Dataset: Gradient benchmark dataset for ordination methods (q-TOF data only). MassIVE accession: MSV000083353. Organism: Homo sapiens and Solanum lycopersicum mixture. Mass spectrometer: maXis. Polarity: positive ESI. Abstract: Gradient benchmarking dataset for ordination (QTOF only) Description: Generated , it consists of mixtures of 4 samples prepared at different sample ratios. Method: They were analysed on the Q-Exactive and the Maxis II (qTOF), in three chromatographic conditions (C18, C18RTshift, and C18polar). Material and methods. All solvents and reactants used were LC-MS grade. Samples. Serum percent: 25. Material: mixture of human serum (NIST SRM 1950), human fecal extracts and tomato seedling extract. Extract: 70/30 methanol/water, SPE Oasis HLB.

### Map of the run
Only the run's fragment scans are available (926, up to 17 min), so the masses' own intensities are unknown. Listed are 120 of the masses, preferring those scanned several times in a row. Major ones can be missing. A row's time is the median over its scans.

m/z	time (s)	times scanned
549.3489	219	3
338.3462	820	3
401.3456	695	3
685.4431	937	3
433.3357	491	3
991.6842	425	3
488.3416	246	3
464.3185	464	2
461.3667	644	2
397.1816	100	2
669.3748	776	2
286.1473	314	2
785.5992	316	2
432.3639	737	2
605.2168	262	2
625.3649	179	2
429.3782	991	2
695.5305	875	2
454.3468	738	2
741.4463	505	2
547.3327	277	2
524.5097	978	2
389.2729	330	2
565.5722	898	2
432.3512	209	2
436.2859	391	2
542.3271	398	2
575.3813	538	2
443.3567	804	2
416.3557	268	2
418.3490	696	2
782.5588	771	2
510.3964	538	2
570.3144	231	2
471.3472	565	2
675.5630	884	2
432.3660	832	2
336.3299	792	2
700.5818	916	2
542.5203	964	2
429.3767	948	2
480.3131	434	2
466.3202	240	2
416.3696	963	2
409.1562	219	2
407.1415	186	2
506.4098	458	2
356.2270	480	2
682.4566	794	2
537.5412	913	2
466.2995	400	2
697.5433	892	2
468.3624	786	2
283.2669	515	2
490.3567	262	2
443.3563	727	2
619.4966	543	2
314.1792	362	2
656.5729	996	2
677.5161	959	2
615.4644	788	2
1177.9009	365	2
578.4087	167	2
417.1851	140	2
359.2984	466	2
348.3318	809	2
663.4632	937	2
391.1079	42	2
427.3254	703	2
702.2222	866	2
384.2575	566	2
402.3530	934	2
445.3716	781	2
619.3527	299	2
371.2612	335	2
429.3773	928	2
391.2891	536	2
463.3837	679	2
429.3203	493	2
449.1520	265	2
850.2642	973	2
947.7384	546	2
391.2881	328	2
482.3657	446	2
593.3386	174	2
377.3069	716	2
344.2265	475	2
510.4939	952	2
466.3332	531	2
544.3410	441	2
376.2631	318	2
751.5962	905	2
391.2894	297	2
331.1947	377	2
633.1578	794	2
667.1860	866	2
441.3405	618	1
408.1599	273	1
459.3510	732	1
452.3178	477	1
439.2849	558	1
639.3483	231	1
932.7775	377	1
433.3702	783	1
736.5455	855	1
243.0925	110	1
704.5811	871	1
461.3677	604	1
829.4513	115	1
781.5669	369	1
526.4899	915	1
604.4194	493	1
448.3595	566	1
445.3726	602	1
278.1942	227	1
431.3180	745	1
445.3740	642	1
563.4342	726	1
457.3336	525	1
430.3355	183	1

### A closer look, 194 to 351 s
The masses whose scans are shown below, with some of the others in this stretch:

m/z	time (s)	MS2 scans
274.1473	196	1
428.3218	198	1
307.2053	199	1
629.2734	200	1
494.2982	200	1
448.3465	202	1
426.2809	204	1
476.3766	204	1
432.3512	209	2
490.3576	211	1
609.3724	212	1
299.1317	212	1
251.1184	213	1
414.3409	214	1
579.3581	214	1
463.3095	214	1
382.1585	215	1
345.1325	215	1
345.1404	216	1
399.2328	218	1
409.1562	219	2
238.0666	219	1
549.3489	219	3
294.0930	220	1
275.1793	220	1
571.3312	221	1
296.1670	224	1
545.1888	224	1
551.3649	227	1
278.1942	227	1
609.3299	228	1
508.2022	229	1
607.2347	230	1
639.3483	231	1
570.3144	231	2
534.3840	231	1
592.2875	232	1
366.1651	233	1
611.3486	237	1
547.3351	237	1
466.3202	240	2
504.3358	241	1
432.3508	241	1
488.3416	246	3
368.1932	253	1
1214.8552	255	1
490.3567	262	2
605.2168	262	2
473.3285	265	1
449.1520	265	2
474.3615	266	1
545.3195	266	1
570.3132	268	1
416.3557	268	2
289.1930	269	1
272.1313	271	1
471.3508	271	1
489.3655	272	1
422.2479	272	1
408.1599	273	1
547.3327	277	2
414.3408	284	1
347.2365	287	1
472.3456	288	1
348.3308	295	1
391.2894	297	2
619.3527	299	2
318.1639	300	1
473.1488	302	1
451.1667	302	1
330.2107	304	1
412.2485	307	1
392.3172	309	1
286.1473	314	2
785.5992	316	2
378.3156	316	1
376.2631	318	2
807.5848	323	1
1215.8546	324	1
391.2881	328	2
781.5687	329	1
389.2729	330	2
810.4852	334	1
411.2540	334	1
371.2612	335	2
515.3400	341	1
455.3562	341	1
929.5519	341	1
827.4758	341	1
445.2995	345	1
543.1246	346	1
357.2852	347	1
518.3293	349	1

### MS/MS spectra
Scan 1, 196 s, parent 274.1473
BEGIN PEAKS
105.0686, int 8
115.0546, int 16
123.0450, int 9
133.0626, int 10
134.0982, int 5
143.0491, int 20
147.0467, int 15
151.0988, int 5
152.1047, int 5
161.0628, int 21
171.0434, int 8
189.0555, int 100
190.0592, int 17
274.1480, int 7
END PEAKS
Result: Tentative composition C16H20NO3+. A better scan would help confirm this.

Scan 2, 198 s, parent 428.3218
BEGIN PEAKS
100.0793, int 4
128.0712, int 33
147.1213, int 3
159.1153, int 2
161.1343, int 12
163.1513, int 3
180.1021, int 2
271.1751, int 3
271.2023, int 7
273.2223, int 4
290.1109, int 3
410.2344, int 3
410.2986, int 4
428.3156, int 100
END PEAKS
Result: Tentative composition C27H42NO3+. A better scan would help confirm this.

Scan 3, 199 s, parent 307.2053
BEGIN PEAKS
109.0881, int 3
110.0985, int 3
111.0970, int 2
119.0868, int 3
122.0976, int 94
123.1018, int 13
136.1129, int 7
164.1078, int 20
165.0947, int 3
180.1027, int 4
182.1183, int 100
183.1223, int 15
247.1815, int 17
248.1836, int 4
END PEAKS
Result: Mass differences fit C2H4O2 to 247.1815. Tentative composition C17H27N2O3+.

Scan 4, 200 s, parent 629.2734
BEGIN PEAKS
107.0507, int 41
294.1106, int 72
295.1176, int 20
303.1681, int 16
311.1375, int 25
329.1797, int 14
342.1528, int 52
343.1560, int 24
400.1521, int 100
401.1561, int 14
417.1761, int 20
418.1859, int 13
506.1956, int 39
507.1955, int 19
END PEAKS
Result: Tentative composition C39H37N2O6+.

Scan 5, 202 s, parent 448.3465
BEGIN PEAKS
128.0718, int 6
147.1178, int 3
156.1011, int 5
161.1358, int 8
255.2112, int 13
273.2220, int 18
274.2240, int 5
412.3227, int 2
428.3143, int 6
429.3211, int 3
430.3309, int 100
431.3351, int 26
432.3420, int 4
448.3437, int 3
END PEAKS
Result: The ion is C27H46NO4+. A better scan would help confirm this.

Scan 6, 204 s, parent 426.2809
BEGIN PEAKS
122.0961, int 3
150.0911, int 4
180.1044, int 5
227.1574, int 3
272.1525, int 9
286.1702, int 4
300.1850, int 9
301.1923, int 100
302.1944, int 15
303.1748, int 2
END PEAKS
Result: Tentative composition C25H36N3O3+.

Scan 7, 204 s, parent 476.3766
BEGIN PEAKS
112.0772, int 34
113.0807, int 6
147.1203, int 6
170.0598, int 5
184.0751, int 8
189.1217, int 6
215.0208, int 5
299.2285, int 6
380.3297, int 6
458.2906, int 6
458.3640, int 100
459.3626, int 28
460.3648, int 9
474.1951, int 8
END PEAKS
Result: Mass differences fit H2O to 458.3640. Fragment formulas: 458.3640 C29H48NO3+, 170.0598 C11H8NO+. Tentative composition C29H50NO4+.

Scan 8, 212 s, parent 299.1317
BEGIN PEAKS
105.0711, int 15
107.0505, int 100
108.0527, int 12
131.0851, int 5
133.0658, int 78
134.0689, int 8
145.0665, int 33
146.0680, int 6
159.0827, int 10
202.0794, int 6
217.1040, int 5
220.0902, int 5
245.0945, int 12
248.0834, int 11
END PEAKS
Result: Tentative composition C18H19O4+. A better scan would help confirm this.
Chance of each structure for C18H18O4 [M+H]+: Enterolactone, O=C1OCC(Cc2cccc(O)c2)C1Cc1cccc(O)c1, p=0.21; 3,4-bis[(4-hydroxyphenyl)methyl]oxolan-2-one, O=C1OCC(Cc2ccc(O)cc2)C1Cc1ccc(O)cc1, p=0.06; something else, p=0.73

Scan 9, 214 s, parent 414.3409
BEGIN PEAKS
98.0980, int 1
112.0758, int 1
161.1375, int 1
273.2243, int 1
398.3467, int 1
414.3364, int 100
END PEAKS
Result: Tentative composition C27H44NO2+. A better scan would help confirm this.

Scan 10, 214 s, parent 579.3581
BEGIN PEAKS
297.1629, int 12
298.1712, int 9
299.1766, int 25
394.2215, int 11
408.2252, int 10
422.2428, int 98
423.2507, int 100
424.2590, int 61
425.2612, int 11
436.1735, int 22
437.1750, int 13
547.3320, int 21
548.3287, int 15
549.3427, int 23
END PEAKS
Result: Tentative composition C33H47N4O5+. A better scan would help confirm this.

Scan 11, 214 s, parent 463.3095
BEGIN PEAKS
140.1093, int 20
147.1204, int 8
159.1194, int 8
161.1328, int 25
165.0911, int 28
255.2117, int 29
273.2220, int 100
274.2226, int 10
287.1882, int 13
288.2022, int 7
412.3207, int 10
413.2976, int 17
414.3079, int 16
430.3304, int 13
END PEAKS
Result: Fragments: 273.2220 C19H29O+, 255.2117 C19H27+. The ion is C27H43O6+.

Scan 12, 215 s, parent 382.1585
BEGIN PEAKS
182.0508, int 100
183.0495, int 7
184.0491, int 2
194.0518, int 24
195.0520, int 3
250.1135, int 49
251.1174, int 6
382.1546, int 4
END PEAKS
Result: Mass differences fit C5H8O4 to 250.1135. Assigned ions: 250.1135 C11H16N5S+, 182.0508 C6H8N5S+. [M+H]+ of C16H23N5O4S, probably CSc1nc(NCC=C(C)C)c2ncn(C3OC(CO)C(O)C3O)c2n1.
Chance of each structure for C16H23N5O4S [M+H]+: CSc1nc(NCC=C(C)C)c2ncn(C3OC(CO)C(O)C3O)c2n1, p=0.75; something else, p=0.25

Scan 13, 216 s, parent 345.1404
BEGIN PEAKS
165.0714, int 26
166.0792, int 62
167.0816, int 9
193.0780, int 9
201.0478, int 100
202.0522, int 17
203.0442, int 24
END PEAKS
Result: [M+H]+ of C19H21ClN2O2, probably De(carboxymethoxy) cetirizine acetic acid, O=C(O)CN1CCN(C(c2ccccc2)c2ccc(Cl)cc2)CC1.
Chance of each structure for C19H21ClN2O2 [M+H]+: De(carboxymethoxy) cetirizine acetic acid, O=C(O)CN1CCN(C(c2ccccc2)c2ccc(Cl)cc2)CC1, p=0.78; something else, p=0.22

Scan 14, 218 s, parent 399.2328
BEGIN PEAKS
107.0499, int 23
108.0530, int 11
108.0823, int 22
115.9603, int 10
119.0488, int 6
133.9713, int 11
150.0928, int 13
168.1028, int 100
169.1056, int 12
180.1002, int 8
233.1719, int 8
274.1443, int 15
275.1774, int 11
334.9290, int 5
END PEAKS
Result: Tentative composition C23H31N2O4+. A better scan would help confirm this.

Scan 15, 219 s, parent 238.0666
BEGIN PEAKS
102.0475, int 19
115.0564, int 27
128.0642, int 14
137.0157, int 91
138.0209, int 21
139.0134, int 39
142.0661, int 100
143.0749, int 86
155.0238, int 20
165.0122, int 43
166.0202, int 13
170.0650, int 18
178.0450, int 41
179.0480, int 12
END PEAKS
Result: Mass differences fit C2H4O2 to 178.0450. Low-mass fragments fit 142.0661 C10H8N+. No confident formula. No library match.

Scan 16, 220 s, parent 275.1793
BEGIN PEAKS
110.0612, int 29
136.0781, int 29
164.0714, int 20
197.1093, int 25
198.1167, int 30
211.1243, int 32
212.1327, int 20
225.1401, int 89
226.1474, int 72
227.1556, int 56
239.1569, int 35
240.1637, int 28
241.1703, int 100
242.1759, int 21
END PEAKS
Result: Likely calcium adduct ion: CaC13H28N2Na+.

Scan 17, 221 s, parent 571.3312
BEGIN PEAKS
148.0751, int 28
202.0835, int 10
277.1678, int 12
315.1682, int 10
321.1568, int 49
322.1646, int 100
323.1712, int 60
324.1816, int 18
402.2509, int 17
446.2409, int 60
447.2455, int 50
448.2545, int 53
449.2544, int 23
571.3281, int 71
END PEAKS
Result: Tentative composition C32H44N4NaO4+.

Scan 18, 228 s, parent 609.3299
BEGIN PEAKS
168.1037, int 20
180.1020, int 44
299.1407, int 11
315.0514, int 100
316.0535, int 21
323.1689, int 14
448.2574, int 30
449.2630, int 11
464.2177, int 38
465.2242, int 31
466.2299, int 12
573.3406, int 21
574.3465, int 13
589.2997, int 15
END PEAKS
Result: No confident formula. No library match.

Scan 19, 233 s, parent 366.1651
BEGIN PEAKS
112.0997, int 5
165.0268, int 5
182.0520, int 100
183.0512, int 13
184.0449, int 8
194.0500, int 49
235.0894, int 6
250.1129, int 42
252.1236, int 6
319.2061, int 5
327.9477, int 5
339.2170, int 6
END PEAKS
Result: Peaks explained: 250.1129 C11H16N5S+, 194.0500 C7H8N5S+. Likely formula C16H23N5O3S ([M+H]+, ion C16H24N5O3S+).
Chance of each structure for C16H23N5O3S [M+H]+: CSc1nc(NCC=C(C)C)c2ncn(C3CC(O)C(CO)O3)c2n1 (in silico), p=0.19; something else, p=0.81

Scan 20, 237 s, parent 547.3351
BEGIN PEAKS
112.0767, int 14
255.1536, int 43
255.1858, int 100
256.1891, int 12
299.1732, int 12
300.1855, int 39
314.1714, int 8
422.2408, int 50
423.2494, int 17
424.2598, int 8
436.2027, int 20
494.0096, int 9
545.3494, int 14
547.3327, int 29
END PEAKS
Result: Tentative composition C32H43N4O4+. A better scan would help confirm this.

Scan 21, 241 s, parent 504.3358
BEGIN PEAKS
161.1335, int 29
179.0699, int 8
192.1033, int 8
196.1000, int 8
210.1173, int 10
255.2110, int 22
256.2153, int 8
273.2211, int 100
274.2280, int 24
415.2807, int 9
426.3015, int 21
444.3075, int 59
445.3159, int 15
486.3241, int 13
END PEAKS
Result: Assigned ions: 486.3241 C29H44NO5+, 426.3015 C27H40NO3+, 273.2211 C19H29O+, 255.2110 C19H27+, 192.1033 C11H14NO2+, 161.1335 C12H17+. Likely formula C29H45NO6 ([M+H]+, ion C29H46NO6+). Class: Steroids and steroid derivatives.
Chance of each structure for C29H45NO6 [M+H]+: CC(=O)OC1CC(C(=O)O)CNC12OC1CC3C4CCC5CC(O)CCC5(C)C4CCC3(C)C1C2C (in silico), p=0.11; something else, p=0.89

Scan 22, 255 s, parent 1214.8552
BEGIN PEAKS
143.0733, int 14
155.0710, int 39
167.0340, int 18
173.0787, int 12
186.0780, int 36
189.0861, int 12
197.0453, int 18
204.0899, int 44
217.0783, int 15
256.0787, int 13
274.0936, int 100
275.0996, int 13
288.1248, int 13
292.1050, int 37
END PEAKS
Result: Assigned product ions: 197.0453 C9H9O5+, 186.0780 C9H8N5+, 167.0340 C8H7O4+, 155.0710 C8H11O3+. Tentative composition C63H112N11O12+.
Chance of each structure for C63H111N11O12 [M+H]+: Voclosporin, C=CC=CCC(C)C(O)C1C(=O)NC(CC)C(=O)N(C)CC(=O)N(C)C(CC(C)C)C(=O)NC(C(C)C)C(=O)N(C)C(CC(C)C)C(=O)NC(C)C(=O)NC(C)C(=O)N(C)C(CC(C)C)C(=O)N(C)C(CC(C)C)C(=O)N(C)C(C(C)C)C(=O)N1C, p=0.10; something else, p=0.90

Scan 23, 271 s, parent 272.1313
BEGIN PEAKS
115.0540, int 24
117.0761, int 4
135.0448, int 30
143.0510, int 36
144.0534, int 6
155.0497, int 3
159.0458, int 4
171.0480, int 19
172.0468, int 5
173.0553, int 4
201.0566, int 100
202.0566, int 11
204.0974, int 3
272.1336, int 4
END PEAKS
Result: Tentative composition C16H18NO3+. A better scan would help confirm this.

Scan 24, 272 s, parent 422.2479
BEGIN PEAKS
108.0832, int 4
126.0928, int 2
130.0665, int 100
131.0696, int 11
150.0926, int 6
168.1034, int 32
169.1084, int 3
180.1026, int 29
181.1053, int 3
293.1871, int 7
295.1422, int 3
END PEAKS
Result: Likely formula C25H31N3O3 ([M+H]+, ion C25H32N3O3+).

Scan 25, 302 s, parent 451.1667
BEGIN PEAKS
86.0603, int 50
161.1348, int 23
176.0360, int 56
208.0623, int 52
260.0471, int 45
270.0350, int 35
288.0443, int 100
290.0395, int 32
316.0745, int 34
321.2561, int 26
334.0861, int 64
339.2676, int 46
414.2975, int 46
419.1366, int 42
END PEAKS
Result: Likely formula C22H27ClN2O6 ([M+H]+, ion C22H28ClN2O6+).
Chance of each structure for C22H27ClN2O6 [M+H]+: N-acetylamlodipine, CCOC(=O)C1=C(COCCNC(C)=O)NC(C)=C(C(=O)OC)C1c1ccccc1Cl, p=0.52; something else, p=0.48

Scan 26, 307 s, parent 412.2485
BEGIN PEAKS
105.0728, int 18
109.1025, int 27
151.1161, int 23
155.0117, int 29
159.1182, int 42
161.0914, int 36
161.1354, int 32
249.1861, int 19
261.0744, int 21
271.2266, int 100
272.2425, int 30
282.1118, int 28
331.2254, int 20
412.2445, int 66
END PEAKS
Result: LPE 13:0, C18H38NO7P, [M+H]+; lysophosphatidylethanolamine by its class-specific fragments.

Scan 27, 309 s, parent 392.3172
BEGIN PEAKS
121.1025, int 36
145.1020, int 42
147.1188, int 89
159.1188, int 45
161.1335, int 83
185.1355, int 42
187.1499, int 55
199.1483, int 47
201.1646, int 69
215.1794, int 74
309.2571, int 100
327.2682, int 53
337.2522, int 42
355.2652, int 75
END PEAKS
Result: Low-mass fragments fit 161.1335 C12H17+, 145.1020 C11H13+. No confident formula. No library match.

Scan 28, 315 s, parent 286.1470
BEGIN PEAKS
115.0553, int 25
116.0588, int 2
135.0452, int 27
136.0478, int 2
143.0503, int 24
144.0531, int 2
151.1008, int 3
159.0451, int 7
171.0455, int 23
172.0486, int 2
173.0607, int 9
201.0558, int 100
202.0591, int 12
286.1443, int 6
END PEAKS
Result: Peaks explained: 201.0558 C12H9O3+, 135.0452 C8H7O2+. The ion is C17H20NO3+.

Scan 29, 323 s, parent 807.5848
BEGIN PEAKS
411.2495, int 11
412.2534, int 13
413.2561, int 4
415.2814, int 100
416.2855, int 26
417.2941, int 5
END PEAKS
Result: Tentative composition C48H80NaO8+. This ion alone may not settle the call.

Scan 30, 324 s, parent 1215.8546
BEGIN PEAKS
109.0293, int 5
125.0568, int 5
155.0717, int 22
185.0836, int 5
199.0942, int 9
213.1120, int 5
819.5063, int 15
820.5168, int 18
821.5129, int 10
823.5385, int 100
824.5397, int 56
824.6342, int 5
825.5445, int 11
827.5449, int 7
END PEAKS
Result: Low-mass fragments fit 155.0717 C8H11O3+, 109.0293 C6H5O2+. No confident formula. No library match.

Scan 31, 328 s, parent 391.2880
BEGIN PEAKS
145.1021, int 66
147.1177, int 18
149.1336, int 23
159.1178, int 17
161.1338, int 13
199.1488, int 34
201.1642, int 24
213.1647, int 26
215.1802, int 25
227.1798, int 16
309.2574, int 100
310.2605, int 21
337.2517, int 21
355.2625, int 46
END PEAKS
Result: Neutral formula C24H38O4 ([M+H]+); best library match 12-Ketolithocholic acid, SMILES CC(CCC(=O)O)C1CCC2C3CCC4CC(O)CCC4(C)C3CC(=O)C12C.

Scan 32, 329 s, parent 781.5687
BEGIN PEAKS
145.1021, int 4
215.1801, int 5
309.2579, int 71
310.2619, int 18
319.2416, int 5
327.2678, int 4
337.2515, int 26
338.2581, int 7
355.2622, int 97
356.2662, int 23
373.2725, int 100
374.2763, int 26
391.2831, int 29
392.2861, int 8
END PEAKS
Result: Appears at about the same time as scan 31, and together they fit one molecule, C24H38O4, as [M+H]+ there and [2M+H]+ here. The ion is then C48H77O8+.

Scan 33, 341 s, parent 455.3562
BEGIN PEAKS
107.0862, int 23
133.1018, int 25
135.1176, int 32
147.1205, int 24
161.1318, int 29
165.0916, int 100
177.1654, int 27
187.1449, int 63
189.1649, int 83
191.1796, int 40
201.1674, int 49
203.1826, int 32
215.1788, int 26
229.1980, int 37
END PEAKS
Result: The ion is C30H47O3+.

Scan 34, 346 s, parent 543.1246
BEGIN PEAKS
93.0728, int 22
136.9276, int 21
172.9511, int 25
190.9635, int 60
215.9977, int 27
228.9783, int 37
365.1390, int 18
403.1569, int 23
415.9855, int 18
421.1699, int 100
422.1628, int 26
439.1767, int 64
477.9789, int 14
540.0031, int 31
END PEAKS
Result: Tentative composition C26H25Cl2N4O5+.

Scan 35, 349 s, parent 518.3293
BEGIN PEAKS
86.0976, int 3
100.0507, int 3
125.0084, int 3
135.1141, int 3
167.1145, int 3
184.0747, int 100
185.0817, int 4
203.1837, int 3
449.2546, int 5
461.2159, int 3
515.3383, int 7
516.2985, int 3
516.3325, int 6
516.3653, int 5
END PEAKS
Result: Tentatively the lipid LPC 18:3 (C26H48NO7P, [M+H]+). This ion alone may not settle the call.

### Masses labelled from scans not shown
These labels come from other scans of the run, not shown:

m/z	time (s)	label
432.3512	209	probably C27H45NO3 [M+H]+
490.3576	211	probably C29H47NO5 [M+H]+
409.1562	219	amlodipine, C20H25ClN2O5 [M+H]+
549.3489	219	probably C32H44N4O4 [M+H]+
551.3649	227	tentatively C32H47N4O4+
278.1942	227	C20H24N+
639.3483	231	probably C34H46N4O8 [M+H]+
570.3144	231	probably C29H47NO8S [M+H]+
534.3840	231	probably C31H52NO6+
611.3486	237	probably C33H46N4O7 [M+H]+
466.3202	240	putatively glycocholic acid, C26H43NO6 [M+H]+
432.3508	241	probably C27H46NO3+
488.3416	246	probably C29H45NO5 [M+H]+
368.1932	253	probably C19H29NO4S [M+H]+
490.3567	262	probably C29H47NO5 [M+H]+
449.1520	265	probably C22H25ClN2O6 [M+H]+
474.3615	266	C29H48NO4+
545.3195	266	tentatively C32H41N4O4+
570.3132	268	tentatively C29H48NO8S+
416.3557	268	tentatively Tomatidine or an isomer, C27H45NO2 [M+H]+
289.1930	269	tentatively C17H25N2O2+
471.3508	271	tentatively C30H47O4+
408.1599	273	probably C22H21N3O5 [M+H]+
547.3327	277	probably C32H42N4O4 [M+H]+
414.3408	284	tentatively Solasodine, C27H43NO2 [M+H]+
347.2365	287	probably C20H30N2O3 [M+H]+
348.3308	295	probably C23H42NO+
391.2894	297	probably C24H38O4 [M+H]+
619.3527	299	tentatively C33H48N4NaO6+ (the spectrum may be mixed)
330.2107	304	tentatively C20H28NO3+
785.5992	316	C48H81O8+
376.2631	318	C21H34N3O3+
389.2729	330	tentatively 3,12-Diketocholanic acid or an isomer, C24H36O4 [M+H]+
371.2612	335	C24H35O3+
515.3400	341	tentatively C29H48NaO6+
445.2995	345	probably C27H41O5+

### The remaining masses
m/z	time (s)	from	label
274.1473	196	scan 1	tentatively C16H20NO3+
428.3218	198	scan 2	tentatively C27H42NO3+
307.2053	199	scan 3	tentatively C17H27N2O3+
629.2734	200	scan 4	tentatively C39H37N2O6+
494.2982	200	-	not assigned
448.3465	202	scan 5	probably C27H46NO4+
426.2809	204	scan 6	tentatively C25H36N3O3+
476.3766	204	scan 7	tentatively C29H50NO4+
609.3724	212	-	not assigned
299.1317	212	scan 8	tentatively C18H19O4+
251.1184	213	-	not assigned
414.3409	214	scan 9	tentatively C27H44NO2+
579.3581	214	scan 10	tentatively C33H47N4O5+
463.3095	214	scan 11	C27H43O6+
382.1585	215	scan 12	likely CSc1nc(NCC=C(C)C)c2ncn(C3OC(CO)C(O)C3O)c2n1, C16H23N5O4S [M+H]+
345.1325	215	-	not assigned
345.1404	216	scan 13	likely De(carboxymethoxy) cetirizine acetic acid, C19H21ClN2O2 [M+H]+
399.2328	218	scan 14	tentatively C23H31N2O4+
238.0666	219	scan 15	not assigned
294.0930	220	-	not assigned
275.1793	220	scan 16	probably a calcium adduct ion
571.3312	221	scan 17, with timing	probably [M+Na]+ of the molecule that gives 549.3489 (C32H44N4O4)
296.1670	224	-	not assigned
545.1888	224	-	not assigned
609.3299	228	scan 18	not assigned
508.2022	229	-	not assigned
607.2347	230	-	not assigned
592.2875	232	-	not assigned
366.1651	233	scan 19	probably C16H23N5O3S [M+H]+
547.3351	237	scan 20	tentatively C32H43N4O4+
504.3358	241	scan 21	probably C29H45NO6 [M+H]+
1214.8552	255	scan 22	tentatively C63H112N11O12+
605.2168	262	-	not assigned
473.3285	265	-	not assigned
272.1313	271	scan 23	tentatively C16H18NO3+
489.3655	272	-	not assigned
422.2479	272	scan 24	probably C25H31N3O3 [M+H]+
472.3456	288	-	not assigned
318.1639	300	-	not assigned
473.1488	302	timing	probably [M+Na]+ of the molecule that gives 451.1667 (C22H27ClN2O6)
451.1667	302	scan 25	probably C22H27ClN2O6 [M+H]+
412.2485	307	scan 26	LPE 13:0, C18H38NO7P [M+H]+
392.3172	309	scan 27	not assigned
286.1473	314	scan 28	C17H20NO3+
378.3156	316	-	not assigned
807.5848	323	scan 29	tentatively C48H80NaO8+
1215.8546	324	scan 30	not assigned
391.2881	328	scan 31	putatively 12-Ketolithocholic acid, C24H38O4 [M+H]+
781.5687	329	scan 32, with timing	probably [2M+H]+ of the molecule that gives 391.2881 (putatively 12-Ketolithocholic acid)
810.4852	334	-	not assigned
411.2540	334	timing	probably [M+Na]+ of the molecule that gives 389.2729 (tentatively 3,12-Diketocholanic acid or an isomer)
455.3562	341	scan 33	probably C30H47O3+
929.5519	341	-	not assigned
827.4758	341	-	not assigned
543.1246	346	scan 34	tentatively C26H25Cl2N4O5+
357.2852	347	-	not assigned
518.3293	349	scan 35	tentatively LPC 18:3, C26H48NO7P [M+H]+

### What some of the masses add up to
- At 219 s, 2 masses probably come from one molecule, C32H44N4O4: 549.3489 [M+H]+ and 571.3312 [M+Na]+.
- At 302 s, 2 masses probably come from one molecule, C22H27ClN2O6: 451.1667 [M+H]+ and 473.1488 [M+Na]+.
- At 328 s, 2 masses probably come from one molecule, putatively 12-Ketolithocholic acid (C24H38O4): 391.2881 [M+H]+ and 781.5687 [2M+H]+.
- At 330 s, 2 masses probably come from one molecule, tentatively 3,12-Diketocholanic acid or an isomer (C24H36O4): 389.2729 [M+H]+ and 411.2540 [M+Na]+.